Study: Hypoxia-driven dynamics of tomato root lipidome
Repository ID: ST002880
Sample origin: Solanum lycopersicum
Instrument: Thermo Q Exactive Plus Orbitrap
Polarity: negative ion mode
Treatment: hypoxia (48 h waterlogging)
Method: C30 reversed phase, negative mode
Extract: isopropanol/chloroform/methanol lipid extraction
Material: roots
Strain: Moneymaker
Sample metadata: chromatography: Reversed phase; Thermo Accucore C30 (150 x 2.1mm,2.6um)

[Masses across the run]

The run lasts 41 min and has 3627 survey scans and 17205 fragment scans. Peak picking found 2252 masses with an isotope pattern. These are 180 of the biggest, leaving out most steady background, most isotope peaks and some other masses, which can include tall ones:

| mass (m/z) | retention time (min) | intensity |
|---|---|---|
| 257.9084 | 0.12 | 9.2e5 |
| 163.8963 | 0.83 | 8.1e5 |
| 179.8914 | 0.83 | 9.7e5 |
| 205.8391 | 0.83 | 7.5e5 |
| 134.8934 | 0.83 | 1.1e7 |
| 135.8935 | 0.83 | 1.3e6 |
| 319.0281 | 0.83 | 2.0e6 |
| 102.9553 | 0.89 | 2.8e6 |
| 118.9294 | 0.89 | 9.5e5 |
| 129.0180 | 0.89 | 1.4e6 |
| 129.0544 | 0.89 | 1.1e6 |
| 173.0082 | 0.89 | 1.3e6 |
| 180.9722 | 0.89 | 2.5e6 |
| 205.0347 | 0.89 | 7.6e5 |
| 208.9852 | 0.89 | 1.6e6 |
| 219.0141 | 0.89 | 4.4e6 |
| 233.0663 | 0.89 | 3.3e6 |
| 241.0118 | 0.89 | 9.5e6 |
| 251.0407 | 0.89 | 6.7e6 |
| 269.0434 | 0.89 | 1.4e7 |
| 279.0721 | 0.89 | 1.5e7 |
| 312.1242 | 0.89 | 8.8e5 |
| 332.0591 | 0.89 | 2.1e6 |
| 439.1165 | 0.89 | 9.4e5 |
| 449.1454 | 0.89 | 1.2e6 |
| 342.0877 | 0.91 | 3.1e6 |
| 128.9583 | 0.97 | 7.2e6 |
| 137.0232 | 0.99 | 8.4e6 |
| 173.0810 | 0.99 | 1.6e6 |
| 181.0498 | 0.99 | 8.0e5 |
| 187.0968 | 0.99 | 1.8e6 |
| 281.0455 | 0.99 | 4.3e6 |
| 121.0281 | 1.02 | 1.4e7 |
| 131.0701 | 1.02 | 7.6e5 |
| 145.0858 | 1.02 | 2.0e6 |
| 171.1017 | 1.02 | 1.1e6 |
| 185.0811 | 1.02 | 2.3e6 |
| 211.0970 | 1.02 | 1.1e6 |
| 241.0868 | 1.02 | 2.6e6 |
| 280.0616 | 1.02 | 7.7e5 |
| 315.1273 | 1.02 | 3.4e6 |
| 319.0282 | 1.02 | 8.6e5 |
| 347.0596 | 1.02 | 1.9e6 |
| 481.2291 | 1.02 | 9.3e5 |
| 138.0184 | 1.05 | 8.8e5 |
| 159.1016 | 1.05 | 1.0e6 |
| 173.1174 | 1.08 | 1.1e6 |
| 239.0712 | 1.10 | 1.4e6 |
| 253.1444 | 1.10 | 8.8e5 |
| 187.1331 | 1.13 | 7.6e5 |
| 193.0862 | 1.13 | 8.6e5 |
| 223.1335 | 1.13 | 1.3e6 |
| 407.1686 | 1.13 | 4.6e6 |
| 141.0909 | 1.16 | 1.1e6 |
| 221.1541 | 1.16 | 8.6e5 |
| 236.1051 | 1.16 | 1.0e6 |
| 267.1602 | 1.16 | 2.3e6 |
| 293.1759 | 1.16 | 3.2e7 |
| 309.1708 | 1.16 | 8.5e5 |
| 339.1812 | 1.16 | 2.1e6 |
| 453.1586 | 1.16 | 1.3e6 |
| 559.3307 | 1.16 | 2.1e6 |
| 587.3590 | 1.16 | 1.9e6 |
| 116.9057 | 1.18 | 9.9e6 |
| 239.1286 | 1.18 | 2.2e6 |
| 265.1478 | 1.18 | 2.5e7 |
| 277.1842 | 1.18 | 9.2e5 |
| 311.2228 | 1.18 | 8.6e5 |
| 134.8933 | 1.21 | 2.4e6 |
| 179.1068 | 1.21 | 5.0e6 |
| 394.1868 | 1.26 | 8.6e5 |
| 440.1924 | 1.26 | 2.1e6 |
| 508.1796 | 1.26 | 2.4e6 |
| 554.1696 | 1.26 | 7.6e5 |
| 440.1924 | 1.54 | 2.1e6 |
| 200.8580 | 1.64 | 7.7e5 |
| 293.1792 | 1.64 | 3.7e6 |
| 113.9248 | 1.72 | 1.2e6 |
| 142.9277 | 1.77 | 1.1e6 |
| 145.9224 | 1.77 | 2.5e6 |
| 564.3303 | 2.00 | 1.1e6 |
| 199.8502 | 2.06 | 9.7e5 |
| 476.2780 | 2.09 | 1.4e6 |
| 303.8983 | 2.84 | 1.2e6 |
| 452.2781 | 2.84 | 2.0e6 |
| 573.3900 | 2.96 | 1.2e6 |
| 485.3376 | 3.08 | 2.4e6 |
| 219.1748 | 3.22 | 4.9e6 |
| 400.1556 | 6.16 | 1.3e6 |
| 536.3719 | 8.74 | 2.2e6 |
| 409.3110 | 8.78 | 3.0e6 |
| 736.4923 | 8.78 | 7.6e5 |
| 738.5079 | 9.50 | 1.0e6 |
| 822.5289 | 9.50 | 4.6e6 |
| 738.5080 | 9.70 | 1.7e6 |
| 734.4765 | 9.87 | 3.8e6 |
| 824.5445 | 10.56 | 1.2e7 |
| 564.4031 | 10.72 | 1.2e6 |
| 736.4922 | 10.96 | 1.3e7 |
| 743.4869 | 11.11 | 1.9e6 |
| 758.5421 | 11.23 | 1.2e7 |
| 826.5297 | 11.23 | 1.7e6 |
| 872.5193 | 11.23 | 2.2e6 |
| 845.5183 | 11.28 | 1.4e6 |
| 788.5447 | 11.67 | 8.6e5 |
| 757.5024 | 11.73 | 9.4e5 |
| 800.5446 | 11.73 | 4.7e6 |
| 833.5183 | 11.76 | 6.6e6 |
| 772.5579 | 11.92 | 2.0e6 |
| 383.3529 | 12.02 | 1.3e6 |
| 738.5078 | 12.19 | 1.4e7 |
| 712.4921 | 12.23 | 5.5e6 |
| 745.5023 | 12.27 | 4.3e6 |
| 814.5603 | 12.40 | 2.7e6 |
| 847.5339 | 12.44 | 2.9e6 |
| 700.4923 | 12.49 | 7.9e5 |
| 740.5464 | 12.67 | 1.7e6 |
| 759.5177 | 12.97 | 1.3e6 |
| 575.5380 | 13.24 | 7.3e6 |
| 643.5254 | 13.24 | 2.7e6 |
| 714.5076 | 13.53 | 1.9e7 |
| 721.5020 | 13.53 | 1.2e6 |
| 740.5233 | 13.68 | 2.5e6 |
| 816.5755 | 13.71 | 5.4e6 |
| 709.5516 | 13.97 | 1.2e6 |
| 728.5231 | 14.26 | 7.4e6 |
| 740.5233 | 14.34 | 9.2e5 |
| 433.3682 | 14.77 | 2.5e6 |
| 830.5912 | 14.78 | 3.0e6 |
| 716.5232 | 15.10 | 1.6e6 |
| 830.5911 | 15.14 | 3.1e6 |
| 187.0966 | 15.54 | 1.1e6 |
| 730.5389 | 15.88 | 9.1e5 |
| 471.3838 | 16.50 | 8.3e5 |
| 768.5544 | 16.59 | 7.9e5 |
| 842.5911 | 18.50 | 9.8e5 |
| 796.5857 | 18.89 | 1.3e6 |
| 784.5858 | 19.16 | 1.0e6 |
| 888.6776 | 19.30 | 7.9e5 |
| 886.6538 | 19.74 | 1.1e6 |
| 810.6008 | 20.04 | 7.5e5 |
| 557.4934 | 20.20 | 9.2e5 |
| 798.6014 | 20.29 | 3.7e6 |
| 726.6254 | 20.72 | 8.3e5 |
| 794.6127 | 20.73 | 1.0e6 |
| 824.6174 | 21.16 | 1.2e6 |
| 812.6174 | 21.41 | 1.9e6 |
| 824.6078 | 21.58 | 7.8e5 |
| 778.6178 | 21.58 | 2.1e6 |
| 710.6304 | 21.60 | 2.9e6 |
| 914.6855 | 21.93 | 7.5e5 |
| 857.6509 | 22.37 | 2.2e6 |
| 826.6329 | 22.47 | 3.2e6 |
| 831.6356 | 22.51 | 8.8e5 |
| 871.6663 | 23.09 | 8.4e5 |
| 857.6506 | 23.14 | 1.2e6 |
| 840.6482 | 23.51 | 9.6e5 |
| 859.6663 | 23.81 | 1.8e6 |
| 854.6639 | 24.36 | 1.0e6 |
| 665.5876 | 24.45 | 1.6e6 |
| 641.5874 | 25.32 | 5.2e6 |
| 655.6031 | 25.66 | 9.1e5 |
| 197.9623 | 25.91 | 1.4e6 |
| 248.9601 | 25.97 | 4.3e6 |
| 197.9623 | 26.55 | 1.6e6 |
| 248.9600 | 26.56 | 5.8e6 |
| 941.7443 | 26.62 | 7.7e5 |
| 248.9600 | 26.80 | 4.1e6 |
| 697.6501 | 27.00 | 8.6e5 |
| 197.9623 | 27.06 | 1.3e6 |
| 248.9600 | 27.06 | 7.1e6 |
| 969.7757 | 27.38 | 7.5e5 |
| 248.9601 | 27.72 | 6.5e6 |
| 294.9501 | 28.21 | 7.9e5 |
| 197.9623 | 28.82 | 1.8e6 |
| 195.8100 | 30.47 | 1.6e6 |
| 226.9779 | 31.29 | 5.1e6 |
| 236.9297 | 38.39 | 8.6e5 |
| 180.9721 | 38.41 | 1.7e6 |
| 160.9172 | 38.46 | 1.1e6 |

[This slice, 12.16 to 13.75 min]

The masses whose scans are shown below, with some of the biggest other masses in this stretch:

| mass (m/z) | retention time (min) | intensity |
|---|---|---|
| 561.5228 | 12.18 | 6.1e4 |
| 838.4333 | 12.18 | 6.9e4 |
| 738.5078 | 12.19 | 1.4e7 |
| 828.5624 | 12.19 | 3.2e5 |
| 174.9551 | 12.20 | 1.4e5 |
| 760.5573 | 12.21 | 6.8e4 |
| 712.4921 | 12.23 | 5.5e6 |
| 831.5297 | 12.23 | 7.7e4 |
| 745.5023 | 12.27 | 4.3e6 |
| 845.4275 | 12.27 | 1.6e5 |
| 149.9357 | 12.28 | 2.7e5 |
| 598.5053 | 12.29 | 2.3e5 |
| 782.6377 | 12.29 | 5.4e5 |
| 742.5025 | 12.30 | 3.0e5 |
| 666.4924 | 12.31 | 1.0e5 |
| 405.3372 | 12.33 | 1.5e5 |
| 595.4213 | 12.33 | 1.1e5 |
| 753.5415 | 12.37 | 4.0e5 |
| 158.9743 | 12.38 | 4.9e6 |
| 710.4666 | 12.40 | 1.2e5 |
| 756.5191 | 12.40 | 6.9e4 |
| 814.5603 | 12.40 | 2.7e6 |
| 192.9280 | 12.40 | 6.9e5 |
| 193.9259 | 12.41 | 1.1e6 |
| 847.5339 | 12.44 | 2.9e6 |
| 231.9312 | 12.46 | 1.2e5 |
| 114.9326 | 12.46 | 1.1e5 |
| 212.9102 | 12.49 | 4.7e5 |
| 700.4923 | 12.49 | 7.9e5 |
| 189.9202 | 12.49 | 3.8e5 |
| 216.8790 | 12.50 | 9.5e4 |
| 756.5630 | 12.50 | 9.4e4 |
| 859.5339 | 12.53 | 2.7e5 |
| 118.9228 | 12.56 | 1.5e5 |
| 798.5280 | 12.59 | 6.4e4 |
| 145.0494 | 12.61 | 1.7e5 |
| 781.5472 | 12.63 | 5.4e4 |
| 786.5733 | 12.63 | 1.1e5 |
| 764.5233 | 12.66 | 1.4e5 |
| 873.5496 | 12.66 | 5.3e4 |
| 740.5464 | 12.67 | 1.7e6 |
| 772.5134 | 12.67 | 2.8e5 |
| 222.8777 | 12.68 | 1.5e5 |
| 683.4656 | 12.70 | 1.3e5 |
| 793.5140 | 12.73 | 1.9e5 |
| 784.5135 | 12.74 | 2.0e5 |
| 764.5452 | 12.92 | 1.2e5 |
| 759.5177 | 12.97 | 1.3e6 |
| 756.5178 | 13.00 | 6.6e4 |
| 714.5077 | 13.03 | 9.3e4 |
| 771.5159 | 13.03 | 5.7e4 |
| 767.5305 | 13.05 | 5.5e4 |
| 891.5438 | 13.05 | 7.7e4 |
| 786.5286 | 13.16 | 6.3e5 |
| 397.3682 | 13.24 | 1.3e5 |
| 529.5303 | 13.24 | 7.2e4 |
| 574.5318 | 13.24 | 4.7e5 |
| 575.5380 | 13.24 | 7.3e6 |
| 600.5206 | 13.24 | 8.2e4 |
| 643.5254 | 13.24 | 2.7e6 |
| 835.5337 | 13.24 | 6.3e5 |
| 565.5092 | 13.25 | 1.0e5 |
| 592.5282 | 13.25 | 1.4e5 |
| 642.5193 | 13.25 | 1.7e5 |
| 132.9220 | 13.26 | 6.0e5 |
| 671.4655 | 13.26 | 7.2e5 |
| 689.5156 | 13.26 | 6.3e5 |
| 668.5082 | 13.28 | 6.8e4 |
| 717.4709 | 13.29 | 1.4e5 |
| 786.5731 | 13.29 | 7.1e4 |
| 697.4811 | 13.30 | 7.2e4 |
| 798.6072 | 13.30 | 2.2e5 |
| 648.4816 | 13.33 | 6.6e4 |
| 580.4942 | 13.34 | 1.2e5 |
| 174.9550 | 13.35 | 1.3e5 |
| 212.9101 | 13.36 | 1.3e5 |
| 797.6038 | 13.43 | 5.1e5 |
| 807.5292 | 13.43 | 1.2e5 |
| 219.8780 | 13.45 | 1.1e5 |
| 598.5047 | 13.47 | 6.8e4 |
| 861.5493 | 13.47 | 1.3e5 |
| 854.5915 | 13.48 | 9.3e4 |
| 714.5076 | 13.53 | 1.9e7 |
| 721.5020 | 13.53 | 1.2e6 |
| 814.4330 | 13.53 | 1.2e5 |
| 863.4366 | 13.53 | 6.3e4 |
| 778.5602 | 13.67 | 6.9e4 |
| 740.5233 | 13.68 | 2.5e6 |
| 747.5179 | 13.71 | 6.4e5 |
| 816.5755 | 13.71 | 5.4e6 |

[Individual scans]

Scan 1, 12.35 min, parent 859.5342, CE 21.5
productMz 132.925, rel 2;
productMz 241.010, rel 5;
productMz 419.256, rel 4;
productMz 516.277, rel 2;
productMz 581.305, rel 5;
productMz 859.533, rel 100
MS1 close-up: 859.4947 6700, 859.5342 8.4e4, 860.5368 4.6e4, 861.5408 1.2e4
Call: Ion formula probably C45H80O13P-.

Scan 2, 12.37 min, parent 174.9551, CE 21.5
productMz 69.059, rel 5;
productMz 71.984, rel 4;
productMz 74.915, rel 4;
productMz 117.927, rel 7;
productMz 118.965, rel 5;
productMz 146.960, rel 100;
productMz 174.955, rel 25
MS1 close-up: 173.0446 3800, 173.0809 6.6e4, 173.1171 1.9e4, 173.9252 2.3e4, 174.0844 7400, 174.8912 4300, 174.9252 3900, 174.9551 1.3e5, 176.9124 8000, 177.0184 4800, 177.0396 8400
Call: Likely inorganic or metal-containing ion. Estimated probability 0.80.

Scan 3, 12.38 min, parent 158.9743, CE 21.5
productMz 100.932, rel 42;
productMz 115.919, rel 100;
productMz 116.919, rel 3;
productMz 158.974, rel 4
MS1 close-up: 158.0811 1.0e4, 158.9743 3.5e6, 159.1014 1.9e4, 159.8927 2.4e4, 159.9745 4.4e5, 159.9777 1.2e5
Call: Likely inorganic or metal-containing ion. Estimated probability 0.80.

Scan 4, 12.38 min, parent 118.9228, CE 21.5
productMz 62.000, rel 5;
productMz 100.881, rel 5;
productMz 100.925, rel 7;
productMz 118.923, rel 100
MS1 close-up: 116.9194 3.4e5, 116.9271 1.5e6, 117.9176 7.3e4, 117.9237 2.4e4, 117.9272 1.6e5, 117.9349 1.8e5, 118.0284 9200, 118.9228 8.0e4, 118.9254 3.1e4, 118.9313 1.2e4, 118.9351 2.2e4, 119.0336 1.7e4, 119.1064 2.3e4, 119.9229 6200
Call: Likely inorganic or metal-containing ion. This scan alone may not settle the call. Estimated probability 0.78. The spectrum may be mixed.

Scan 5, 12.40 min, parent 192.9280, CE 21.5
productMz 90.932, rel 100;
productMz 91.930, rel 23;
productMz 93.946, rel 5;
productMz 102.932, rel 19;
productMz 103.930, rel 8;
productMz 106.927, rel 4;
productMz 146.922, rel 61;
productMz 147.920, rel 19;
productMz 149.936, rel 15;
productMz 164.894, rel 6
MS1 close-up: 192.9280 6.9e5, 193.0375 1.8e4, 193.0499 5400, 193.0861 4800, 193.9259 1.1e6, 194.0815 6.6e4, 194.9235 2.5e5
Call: Likely inorganic or metal-containing ion. Estimated probability 0.80.

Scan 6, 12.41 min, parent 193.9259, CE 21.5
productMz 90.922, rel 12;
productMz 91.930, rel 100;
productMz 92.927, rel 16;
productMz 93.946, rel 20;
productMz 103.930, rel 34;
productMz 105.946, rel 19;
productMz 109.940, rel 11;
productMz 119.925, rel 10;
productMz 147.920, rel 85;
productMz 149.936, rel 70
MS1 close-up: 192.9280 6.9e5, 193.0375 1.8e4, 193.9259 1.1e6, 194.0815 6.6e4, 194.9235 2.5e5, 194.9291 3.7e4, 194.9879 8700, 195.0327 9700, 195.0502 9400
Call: Likely inorganic or metal-containing ion. Estimated probability 0.80.

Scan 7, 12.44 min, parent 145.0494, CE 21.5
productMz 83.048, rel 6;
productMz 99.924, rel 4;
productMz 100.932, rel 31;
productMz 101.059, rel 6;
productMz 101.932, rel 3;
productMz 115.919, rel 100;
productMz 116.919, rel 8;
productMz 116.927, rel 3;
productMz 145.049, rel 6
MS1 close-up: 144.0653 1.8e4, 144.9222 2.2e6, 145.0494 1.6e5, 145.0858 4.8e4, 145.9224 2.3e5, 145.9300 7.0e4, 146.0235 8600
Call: Likely inorganic or metal-containing ion. Estimated probability 0.80. The spectrum may be mixed.

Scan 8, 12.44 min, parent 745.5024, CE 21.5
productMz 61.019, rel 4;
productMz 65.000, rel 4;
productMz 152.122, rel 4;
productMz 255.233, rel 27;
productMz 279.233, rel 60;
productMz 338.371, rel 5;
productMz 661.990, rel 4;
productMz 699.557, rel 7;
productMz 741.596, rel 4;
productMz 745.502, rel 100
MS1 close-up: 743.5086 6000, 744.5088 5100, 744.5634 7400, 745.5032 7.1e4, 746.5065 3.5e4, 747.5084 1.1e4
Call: Likely formula C40H75O10P ([M-H]-, ion C40H74O10P-). Estimated probability 0.87. Class: Glycerophospholipids. This scan alone may not settle the call.
Peak formulas, by exact mass: m/z 255.233 C16H31O2- | m/z 279.233 C18H31O2- | m/z 745.502 C40H74O10P- precursor

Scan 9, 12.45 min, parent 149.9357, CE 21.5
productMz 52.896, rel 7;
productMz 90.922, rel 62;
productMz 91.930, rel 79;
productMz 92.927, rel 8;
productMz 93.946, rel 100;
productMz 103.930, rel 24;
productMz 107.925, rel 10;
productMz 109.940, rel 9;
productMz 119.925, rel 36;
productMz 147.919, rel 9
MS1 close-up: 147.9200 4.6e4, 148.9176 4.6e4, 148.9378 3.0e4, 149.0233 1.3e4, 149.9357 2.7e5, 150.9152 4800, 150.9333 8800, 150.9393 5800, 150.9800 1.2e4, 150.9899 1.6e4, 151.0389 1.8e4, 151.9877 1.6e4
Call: Likely inorganic or metal-containing ion. Estimated probability 0.80.

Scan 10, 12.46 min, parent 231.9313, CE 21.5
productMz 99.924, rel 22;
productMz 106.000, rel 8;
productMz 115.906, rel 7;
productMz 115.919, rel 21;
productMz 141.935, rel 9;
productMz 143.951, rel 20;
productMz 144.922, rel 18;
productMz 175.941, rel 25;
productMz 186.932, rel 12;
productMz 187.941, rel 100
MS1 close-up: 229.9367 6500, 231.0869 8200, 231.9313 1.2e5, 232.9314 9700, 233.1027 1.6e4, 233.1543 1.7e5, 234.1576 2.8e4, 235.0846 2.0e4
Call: Likely inorganic or metal-containing ion. Estimated probability 0.80.

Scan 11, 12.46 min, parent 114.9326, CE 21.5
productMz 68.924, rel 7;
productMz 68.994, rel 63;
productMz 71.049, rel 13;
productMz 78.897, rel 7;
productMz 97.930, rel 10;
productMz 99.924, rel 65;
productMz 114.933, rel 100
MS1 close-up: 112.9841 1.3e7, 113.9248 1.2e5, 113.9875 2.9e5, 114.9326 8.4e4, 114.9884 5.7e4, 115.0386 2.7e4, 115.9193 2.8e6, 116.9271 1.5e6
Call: Likely inorganic or metal-containing ion. This scan alone may not settle the call. Estimated probability 0.78.

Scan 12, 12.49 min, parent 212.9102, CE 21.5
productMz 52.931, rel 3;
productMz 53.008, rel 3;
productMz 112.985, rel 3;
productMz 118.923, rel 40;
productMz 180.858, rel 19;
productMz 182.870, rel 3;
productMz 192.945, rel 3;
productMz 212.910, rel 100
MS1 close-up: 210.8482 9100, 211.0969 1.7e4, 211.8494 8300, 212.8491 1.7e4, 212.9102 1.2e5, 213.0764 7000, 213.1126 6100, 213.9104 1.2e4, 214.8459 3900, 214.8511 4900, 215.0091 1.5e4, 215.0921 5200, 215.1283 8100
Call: Likely inorganic or metal-containing ion. Estimated probability 0.80.

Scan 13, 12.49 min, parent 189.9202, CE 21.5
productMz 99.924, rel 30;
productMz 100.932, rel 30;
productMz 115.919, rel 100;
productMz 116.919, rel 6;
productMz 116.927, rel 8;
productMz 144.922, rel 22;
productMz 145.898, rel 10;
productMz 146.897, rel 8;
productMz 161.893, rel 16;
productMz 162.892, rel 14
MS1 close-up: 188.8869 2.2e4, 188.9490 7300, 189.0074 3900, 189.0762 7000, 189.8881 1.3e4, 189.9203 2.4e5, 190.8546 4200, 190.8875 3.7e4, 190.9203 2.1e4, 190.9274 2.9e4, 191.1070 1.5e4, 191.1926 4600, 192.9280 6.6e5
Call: Likely inorganic or metal-containing ion. Estimated probability 0.80.

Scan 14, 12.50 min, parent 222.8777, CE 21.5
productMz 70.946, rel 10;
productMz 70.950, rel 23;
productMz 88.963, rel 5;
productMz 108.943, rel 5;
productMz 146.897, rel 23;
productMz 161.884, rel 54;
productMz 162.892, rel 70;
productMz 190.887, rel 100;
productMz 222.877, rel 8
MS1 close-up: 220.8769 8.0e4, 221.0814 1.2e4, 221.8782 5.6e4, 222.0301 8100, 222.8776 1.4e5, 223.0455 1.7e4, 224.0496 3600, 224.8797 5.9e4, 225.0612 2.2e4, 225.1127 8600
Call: Likely inorganic or metal-containing ion. Estimated probability 0.80.

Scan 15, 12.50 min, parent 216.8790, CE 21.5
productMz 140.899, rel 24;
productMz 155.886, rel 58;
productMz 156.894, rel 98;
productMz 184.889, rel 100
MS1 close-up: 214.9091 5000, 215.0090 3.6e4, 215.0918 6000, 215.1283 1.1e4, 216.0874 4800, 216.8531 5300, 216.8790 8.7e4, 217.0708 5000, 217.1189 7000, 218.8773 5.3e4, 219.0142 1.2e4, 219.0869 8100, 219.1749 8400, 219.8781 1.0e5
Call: Likely inorganic or metal-containing ion. Estimated probability 0.80.

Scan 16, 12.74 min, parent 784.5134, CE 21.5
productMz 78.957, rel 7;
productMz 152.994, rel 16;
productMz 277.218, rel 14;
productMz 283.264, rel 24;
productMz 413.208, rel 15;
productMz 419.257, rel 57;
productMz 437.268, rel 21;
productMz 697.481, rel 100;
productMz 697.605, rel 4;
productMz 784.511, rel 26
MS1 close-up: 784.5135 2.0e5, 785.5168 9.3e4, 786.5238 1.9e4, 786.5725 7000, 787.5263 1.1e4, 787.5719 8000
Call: [M-H]- of PS 18:0_18:3, C42H76NO10P (rule-based lipid annotation).
Peak formulas, by exact mass: m/z 283.264 C18H35O2- | m/z 419.257 C21H40O6P- | m/z 437.268 C24H40NO4P-• | m/z 697.481 C39H70O8P- (loss of C3H5NO2) | m/z 784.511 C42H75NO10P- precursor

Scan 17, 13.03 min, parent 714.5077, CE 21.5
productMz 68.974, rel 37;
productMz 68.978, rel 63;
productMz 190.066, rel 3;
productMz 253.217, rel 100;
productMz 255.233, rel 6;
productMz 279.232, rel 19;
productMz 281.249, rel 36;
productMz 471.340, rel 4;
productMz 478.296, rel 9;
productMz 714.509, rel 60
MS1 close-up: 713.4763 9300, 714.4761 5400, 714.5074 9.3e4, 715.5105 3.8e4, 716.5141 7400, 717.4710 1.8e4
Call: Likely formula C39H74NO8P ([M-H]-, ion C39H73NO8P-). Estimated probability 0.93. Class: Glycerophospholipids.
Peak formulas, by exact mass: m/z 253.217 C16H29O2- | m/z 255.233 C16H31O2- | m/z 279.232 C18H31O2- | m/z 281.249 C18H33O2- | m/z 714.509 C39H73NO8P- precursor

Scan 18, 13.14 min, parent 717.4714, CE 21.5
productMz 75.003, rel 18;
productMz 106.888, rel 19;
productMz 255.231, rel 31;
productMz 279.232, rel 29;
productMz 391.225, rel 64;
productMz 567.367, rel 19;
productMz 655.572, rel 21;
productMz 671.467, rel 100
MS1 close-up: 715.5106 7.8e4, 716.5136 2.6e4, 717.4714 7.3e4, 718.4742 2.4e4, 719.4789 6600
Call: Composition C38H70O10P-; not identified further. Estimated probability 0.97. Class: Glycerophospholipids.
Peak formulas, by exact mass: m/z 279.232 C18H31O2- | m/z 391.225 C19H36O6P- | m/z 671.467 C37H68O8P- (loss of CH2O2)

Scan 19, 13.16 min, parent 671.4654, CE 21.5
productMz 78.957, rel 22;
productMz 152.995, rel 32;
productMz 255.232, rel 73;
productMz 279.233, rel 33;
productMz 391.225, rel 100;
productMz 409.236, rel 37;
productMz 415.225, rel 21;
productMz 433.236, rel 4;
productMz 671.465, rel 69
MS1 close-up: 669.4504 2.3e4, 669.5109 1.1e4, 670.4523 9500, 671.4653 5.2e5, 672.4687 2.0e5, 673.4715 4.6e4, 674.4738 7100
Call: [M-H]- of PA 16:0_18:2, C37H69O8P (rule-based lipid annotation). Chain lengths come from the fragments; sn-positions and double-bond positions are open.
Peak formulas, by exact mass: m/z 255.232 C16H31O2- | m/z 279.233 C18H31O2- | m/z 391.225 C19H36O6P- | m/z 409.236 C19H38O7P- | m/z 415.225 C21H36O6P- | m/z 433.236 C21H38O7P- | m/z 671.465 C37H68O8P- precursor

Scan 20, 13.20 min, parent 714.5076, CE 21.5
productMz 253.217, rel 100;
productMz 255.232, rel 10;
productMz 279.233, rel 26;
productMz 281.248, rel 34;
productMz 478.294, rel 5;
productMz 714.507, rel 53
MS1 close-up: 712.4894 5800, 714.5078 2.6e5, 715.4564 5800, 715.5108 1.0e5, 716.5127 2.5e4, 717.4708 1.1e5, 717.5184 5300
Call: Likely formula C39H74NO8P ([M-H]-, ion C39H73NO8P-). Estimated probability 1.00. Class: Glycerophospholipids.
Peak formulas, by exact mass: m/z 253.217 C16H29O2- | m/z 255.232 C16H31O2- | m/z 279.233 C18H31O2- | m/z 281.248 C18H33O2- | m/z 478.294 C23H45NO7P- | m/z 714.507 C39H73NO8P- precursor

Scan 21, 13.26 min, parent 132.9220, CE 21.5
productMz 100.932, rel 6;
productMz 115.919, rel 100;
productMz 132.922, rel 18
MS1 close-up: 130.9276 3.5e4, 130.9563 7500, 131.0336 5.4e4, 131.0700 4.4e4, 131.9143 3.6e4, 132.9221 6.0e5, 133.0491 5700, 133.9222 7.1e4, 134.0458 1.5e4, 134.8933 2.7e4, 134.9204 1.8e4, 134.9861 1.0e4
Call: Likely inorganic or metal-containing ion. This scan alone may not settle the call. Estimated probability 0.78.

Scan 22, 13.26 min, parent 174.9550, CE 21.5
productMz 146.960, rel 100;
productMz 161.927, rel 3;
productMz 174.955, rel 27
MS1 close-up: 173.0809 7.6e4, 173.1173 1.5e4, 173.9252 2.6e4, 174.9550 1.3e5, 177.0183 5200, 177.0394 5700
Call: Likely inorganic or metal-containing ion. This scan alone may not settle the call. Estimated probability 0.78.

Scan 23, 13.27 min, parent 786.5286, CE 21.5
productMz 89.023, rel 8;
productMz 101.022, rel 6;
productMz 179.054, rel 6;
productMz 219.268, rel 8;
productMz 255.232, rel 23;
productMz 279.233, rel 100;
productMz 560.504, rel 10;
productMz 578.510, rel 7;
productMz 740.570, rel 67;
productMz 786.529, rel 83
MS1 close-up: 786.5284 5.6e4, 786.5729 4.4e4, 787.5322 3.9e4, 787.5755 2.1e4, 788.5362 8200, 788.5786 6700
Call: Ion formula probably C42H77NO10P-. Estimated probability 0.57. Class: Glycerophospholipids.
Peak formulas, by exact mass: m/z 255.232 C16H31O2- | m/z 279.233 C18H31O2- | m/z 560.504 C36H66NO3- | m/z 786.529 C42H77NO10P- precursor

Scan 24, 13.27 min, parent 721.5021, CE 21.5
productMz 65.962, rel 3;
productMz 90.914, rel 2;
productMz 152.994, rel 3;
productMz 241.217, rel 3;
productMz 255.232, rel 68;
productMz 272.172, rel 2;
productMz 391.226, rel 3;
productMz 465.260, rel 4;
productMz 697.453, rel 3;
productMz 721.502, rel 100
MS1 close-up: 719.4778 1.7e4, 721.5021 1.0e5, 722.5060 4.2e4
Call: Level 3: PG 16:0_16:0 | C38H75O10P | [M-H]-.
Peak formulas, by exact mass: m/z 241.217 C15H29O2- | m/z 255.232 C16H31O2- | m/z 391.226 C26H31O3- | m/z 721.502 C38H74O10P- precursor

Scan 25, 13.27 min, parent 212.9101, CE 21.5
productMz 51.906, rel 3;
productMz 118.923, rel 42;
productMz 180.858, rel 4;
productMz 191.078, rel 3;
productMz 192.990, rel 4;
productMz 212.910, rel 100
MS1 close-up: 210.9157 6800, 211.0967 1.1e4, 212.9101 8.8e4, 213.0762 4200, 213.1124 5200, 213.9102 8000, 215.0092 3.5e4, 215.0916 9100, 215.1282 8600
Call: Likely inorganic or metal-containing ion. This scan alone may not settle the call. Estimated probability 0.78.

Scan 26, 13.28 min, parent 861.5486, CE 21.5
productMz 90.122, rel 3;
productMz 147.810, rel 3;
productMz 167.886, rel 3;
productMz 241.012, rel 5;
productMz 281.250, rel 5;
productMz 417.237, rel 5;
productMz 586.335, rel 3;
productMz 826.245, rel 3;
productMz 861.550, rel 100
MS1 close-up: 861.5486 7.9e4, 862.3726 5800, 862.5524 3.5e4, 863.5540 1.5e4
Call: phosphatidylinositol; PI 18:1_18:1; C45H83O13P; [M-H]-.
Peak formulas, by exact mass: m/z 241.012 C6H10O8P- | m/z 861.550 C45H82O13P- precursor

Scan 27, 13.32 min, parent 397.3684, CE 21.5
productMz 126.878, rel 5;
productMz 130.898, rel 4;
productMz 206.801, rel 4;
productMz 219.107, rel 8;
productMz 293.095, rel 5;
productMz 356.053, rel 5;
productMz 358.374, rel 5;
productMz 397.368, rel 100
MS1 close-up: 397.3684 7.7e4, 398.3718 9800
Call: Ion formula probably C25H49O3-. This scan alone may not settle the call.

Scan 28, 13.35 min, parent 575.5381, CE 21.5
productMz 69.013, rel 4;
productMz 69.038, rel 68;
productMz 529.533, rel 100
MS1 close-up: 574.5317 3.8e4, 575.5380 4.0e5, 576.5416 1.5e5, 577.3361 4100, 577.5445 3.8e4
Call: Likely inorganic or metal-containing ion. This scan alone may not settle the call. Estimated probability 0.78.

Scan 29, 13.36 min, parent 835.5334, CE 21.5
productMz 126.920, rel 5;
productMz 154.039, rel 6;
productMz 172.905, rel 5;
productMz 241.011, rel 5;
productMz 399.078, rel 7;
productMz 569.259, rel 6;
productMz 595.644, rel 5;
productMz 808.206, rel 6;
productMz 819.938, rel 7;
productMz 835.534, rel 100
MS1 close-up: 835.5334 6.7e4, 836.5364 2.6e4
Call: Ion formula probably C43H80O13P-.

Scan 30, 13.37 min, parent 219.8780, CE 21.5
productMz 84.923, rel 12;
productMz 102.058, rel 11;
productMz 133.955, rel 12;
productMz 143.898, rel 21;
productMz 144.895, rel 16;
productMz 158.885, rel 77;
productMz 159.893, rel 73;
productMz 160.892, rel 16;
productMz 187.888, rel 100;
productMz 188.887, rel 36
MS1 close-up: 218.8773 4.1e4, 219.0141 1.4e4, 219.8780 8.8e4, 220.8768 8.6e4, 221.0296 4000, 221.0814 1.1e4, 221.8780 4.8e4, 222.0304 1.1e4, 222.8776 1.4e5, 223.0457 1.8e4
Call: Likely inorganic or metal-containing ion. Estimated probability 0.80.

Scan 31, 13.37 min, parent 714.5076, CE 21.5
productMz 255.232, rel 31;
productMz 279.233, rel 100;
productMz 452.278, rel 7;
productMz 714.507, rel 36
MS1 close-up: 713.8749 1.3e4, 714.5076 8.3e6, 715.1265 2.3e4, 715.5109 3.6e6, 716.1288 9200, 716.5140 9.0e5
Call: [M-H]- of PE 16:0_18:2, C39H74NO8P (rule-based lipid annotation).
Peak formulas, by exact mass: m/z 255.232 C16H31O2- | m/z 279.233 C18H31O2- | m/z 452.278 C21H43NO7P- | m/z 714.507 C39H73NO8P- precursor

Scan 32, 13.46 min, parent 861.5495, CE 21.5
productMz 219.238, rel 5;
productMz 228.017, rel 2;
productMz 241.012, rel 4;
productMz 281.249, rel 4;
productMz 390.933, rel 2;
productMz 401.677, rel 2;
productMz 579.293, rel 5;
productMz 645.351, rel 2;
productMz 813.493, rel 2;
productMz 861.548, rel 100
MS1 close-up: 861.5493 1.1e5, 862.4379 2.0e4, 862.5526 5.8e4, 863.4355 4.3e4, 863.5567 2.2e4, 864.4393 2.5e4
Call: Fragments are those of a phosphatidylinositol. Mass fits PI 18:1_18:1, C45H83O13P, as [M-H]-.
Peak formulas, by exact mass: m/z 241.012 C6H10O8P- | m/z 281.249 C18H33O2- | m/z 579.293 C27H48O11P- | m/z 813.493 C43H74O12P- | m/z 861.548 C45H82O13P- precursor

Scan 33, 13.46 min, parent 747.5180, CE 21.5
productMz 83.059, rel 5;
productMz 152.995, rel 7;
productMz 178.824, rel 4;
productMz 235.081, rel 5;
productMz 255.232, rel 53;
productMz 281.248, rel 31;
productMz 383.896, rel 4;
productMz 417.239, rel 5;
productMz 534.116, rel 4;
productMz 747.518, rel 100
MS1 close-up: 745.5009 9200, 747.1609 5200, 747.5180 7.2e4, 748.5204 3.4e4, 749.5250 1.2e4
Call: PG 16:0_18:1, C40H77O10P, [M-H]-; phosphatidylglycerol (or its isomer BMP) by its class-specific fragments.
Peak formulas, by exact mass: m/z 152.995 C3H6O5P- | m/z 255.232 C16H31O2- | m/z 281.248 C18H33O2- | m/z 747.518 C40H76O10P- precursor

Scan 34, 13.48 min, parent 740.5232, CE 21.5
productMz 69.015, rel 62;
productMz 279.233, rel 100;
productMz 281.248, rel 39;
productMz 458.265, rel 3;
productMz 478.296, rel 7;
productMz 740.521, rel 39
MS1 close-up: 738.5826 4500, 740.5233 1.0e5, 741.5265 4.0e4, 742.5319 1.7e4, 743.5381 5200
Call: Likely formula C41H76NO8P ([M-H]-, ion C41H75NO8P-). Estimated probability 1.00. Class: Glycerophospholipids.
Peak formulas, by exact mass: m/z 279.233 C18H31O2- | m/z 281.248 C18H33O2- | m/z 740.521 C41H75NO8P- precursor

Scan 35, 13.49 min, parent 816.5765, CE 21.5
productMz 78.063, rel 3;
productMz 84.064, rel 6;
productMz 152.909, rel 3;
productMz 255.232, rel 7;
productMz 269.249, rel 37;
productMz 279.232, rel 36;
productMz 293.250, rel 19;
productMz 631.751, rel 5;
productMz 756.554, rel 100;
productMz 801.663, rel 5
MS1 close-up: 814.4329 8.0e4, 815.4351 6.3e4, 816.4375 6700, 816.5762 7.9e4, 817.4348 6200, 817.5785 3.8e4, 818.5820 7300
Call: PC 17:0_18:2, C43H82NO8P, [M+HCOO]-; phosphatidylcholine by its class-specific fragments.
Peak formulas, by exact mass: m/z 255.232 C16H31O2- | m/z 269.249 C17H33O2- | m/z 279.232 C18H31O2- | m/z 756.554 C42H79NO8P- (loss of C2H4O2)

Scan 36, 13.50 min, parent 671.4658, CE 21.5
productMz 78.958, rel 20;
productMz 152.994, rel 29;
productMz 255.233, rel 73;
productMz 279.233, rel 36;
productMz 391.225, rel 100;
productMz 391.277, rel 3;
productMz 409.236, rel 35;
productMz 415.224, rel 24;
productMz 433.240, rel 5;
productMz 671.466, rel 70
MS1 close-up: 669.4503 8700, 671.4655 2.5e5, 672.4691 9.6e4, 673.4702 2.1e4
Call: Fragments are those of a phosphatidic acid. Mass fits PA 16:0_18:2, C37H69O8P, as [M-H]-.
Peak formulas, by exact mass: m/z 255.233 C16H31O2- | m/z 279.233 C18H31O2- | m/z 391.225 C19H36O6P- | m/z 409.236 C19H38O7P- | m/z 415.224 C21H36O6P- | m/z 671.466 C37H68O8P- precursor

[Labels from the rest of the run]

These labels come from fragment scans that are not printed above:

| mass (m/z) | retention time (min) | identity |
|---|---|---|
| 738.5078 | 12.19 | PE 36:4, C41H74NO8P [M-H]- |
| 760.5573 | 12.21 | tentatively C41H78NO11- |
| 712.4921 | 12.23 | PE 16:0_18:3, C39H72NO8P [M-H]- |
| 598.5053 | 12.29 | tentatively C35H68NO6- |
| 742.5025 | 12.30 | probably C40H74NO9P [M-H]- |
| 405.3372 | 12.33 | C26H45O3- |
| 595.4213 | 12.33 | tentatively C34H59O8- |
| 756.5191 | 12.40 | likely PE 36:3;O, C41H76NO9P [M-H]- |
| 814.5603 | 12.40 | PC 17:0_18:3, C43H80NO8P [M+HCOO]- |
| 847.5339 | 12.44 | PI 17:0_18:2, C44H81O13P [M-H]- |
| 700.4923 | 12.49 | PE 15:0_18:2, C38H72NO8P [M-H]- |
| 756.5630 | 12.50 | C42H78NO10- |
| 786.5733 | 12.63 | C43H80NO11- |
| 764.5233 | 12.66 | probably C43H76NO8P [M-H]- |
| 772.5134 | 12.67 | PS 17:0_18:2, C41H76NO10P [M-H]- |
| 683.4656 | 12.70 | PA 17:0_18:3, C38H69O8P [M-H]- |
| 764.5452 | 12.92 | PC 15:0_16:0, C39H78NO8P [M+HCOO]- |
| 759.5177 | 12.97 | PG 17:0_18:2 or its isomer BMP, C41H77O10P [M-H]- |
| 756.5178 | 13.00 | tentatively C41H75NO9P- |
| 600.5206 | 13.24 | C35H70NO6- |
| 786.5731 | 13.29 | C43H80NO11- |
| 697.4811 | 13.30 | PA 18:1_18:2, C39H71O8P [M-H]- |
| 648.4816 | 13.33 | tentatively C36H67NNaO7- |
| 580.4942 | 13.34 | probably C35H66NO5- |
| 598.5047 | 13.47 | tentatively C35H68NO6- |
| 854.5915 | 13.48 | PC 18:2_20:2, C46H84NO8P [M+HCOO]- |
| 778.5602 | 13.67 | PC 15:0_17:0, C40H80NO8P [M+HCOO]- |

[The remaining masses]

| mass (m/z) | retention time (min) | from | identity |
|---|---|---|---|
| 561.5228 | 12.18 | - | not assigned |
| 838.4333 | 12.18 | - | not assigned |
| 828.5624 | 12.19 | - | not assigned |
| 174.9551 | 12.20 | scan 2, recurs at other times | probably an inorganic or metal-containing ion (perhaps background, or a peak's tail) |
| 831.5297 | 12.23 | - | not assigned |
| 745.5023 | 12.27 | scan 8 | probably C40H75O10P [M-H]- |
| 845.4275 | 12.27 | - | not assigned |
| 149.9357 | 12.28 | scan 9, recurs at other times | probably an inorganic or metal-containing ion (perhaps background, or a peak's tail) |
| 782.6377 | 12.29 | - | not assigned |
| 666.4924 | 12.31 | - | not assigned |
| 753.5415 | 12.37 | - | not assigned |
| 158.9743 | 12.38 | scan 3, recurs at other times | probably an inorganic or metal-containing ion (perhaps background, or a peak's tail) |
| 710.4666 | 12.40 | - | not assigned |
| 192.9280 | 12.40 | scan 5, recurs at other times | probably an inorganic or metal-containing ion (perhaps background, or a peak's tail) |
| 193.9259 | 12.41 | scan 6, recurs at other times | probably an inorganic or metal-containing ion (perhaps background, or a peak's tail) |
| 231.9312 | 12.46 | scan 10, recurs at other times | probably an inorganic or metal-containing ion (perhaps background, or a peak's tail) |
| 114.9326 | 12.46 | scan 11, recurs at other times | probably an inorganic or metal-containing ion (perhaps background, or a peak's tail) |
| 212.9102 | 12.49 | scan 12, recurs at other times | probably an inorganic or metal-containing ion (perhaps background, or a peak's tail) |
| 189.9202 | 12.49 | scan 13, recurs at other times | probably an inorganic or metal-containing ion (perhaps background, or a peak's tail) |
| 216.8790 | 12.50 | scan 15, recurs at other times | probably an inorganic or metal-containing ion (perhaps background, or a peak's tail) |
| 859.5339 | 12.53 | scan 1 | tentatively C45H80O13P- |
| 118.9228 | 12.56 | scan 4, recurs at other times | probably an inorganic or metal-containing ion (perhaps background, or a peak's tail) |
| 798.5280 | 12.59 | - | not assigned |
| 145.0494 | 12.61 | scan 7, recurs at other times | probably an inorganic or metal-containing ion (perhaps background, or a peak's tail) |
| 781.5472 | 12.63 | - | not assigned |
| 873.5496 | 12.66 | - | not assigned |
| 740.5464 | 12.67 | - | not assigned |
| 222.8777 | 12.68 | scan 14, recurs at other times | probably an inorganic or metal-containing ion (perhaps background, or a peak's tail) |
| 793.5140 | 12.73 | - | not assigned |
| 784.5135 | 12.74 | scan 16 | PS 18:0_18:3, C42H76NO10P [M-H]- |
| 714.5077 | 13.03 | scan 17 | probably C39H74NO8P [M-H]- |
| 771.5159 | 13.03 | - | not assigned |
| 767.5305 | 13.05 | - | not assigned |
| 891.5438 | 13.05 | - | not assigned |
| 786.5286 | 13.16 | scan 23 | tentatively C42H77NO10P- |
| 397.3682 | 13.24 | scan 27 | tentatively C25H49O3- |
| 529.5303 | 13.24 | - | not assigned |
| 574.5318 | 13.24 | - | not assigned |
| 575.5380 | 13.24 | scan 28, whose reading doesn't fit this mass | not assigned |
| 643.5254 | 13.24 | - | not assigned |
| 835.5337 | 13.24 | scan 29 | tentatively C43H80O13P- |
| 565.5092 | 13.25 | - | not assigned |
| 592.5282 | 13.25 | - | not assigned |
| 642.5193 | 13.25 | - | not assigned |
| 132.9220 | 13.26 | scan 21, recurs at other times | probably an inorganic or metal-containing ion (perhaps background, or a peak's tail) |
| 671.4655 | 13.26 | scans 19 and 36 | PA 16:0_18:2, C37H69O8P [M-H]- |
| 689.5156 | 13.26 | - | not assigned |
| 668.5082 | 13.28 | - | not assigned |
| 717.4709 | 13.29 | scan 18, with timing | probably [M+HCOO]- of the molecule that gives 671.4655 (PA 16:0_18:2) |
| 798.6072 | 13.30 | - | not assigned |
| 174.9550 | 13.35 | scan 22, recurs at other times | probably an inorganic or metal-containing ion (perhaps background, or a peak's tail) |
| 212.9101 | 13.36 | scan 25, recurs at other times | probably an inorganic or metal-containing ion (perhaps background, or a peak's tail) |
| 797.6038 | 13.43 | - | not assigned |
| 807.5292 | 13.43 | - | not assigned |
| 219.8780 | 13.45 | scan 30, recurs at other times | probably an inorganic or metal-containing ion (perhaps background, or a peak's tail) |
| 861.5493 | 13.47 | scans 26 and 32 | PI 18:1_18:1, C45H83O13P [M-H]- |
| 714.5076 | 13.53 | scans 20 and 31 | PE 16:0_18:2, C39H74NO8P [M-H]- |
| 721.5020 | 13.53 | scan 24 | PG 16:0_16:0 or its isomer BMP, C38H75O10P [M-H]- |
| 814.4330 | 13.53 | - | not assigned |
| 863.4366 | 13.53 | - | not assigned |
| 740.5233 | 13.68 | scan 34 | probably C41H76NO8P [M-H]- |
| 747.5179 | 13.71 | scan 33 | PG 16:0_18:1 or its isomer BMP, C40H77O10P [M-H]- |
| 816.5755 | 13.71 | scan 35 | PC 17:0_18:2, C43H82NO8P [M+HCOO]- |

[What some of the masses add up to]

- At 13.26 min, 2 masses probably come from one molecule, PA 16:0_18:2 (C37H69O8P): 671.4655 [M-H]- and 717.4709 [M+HCOO]-.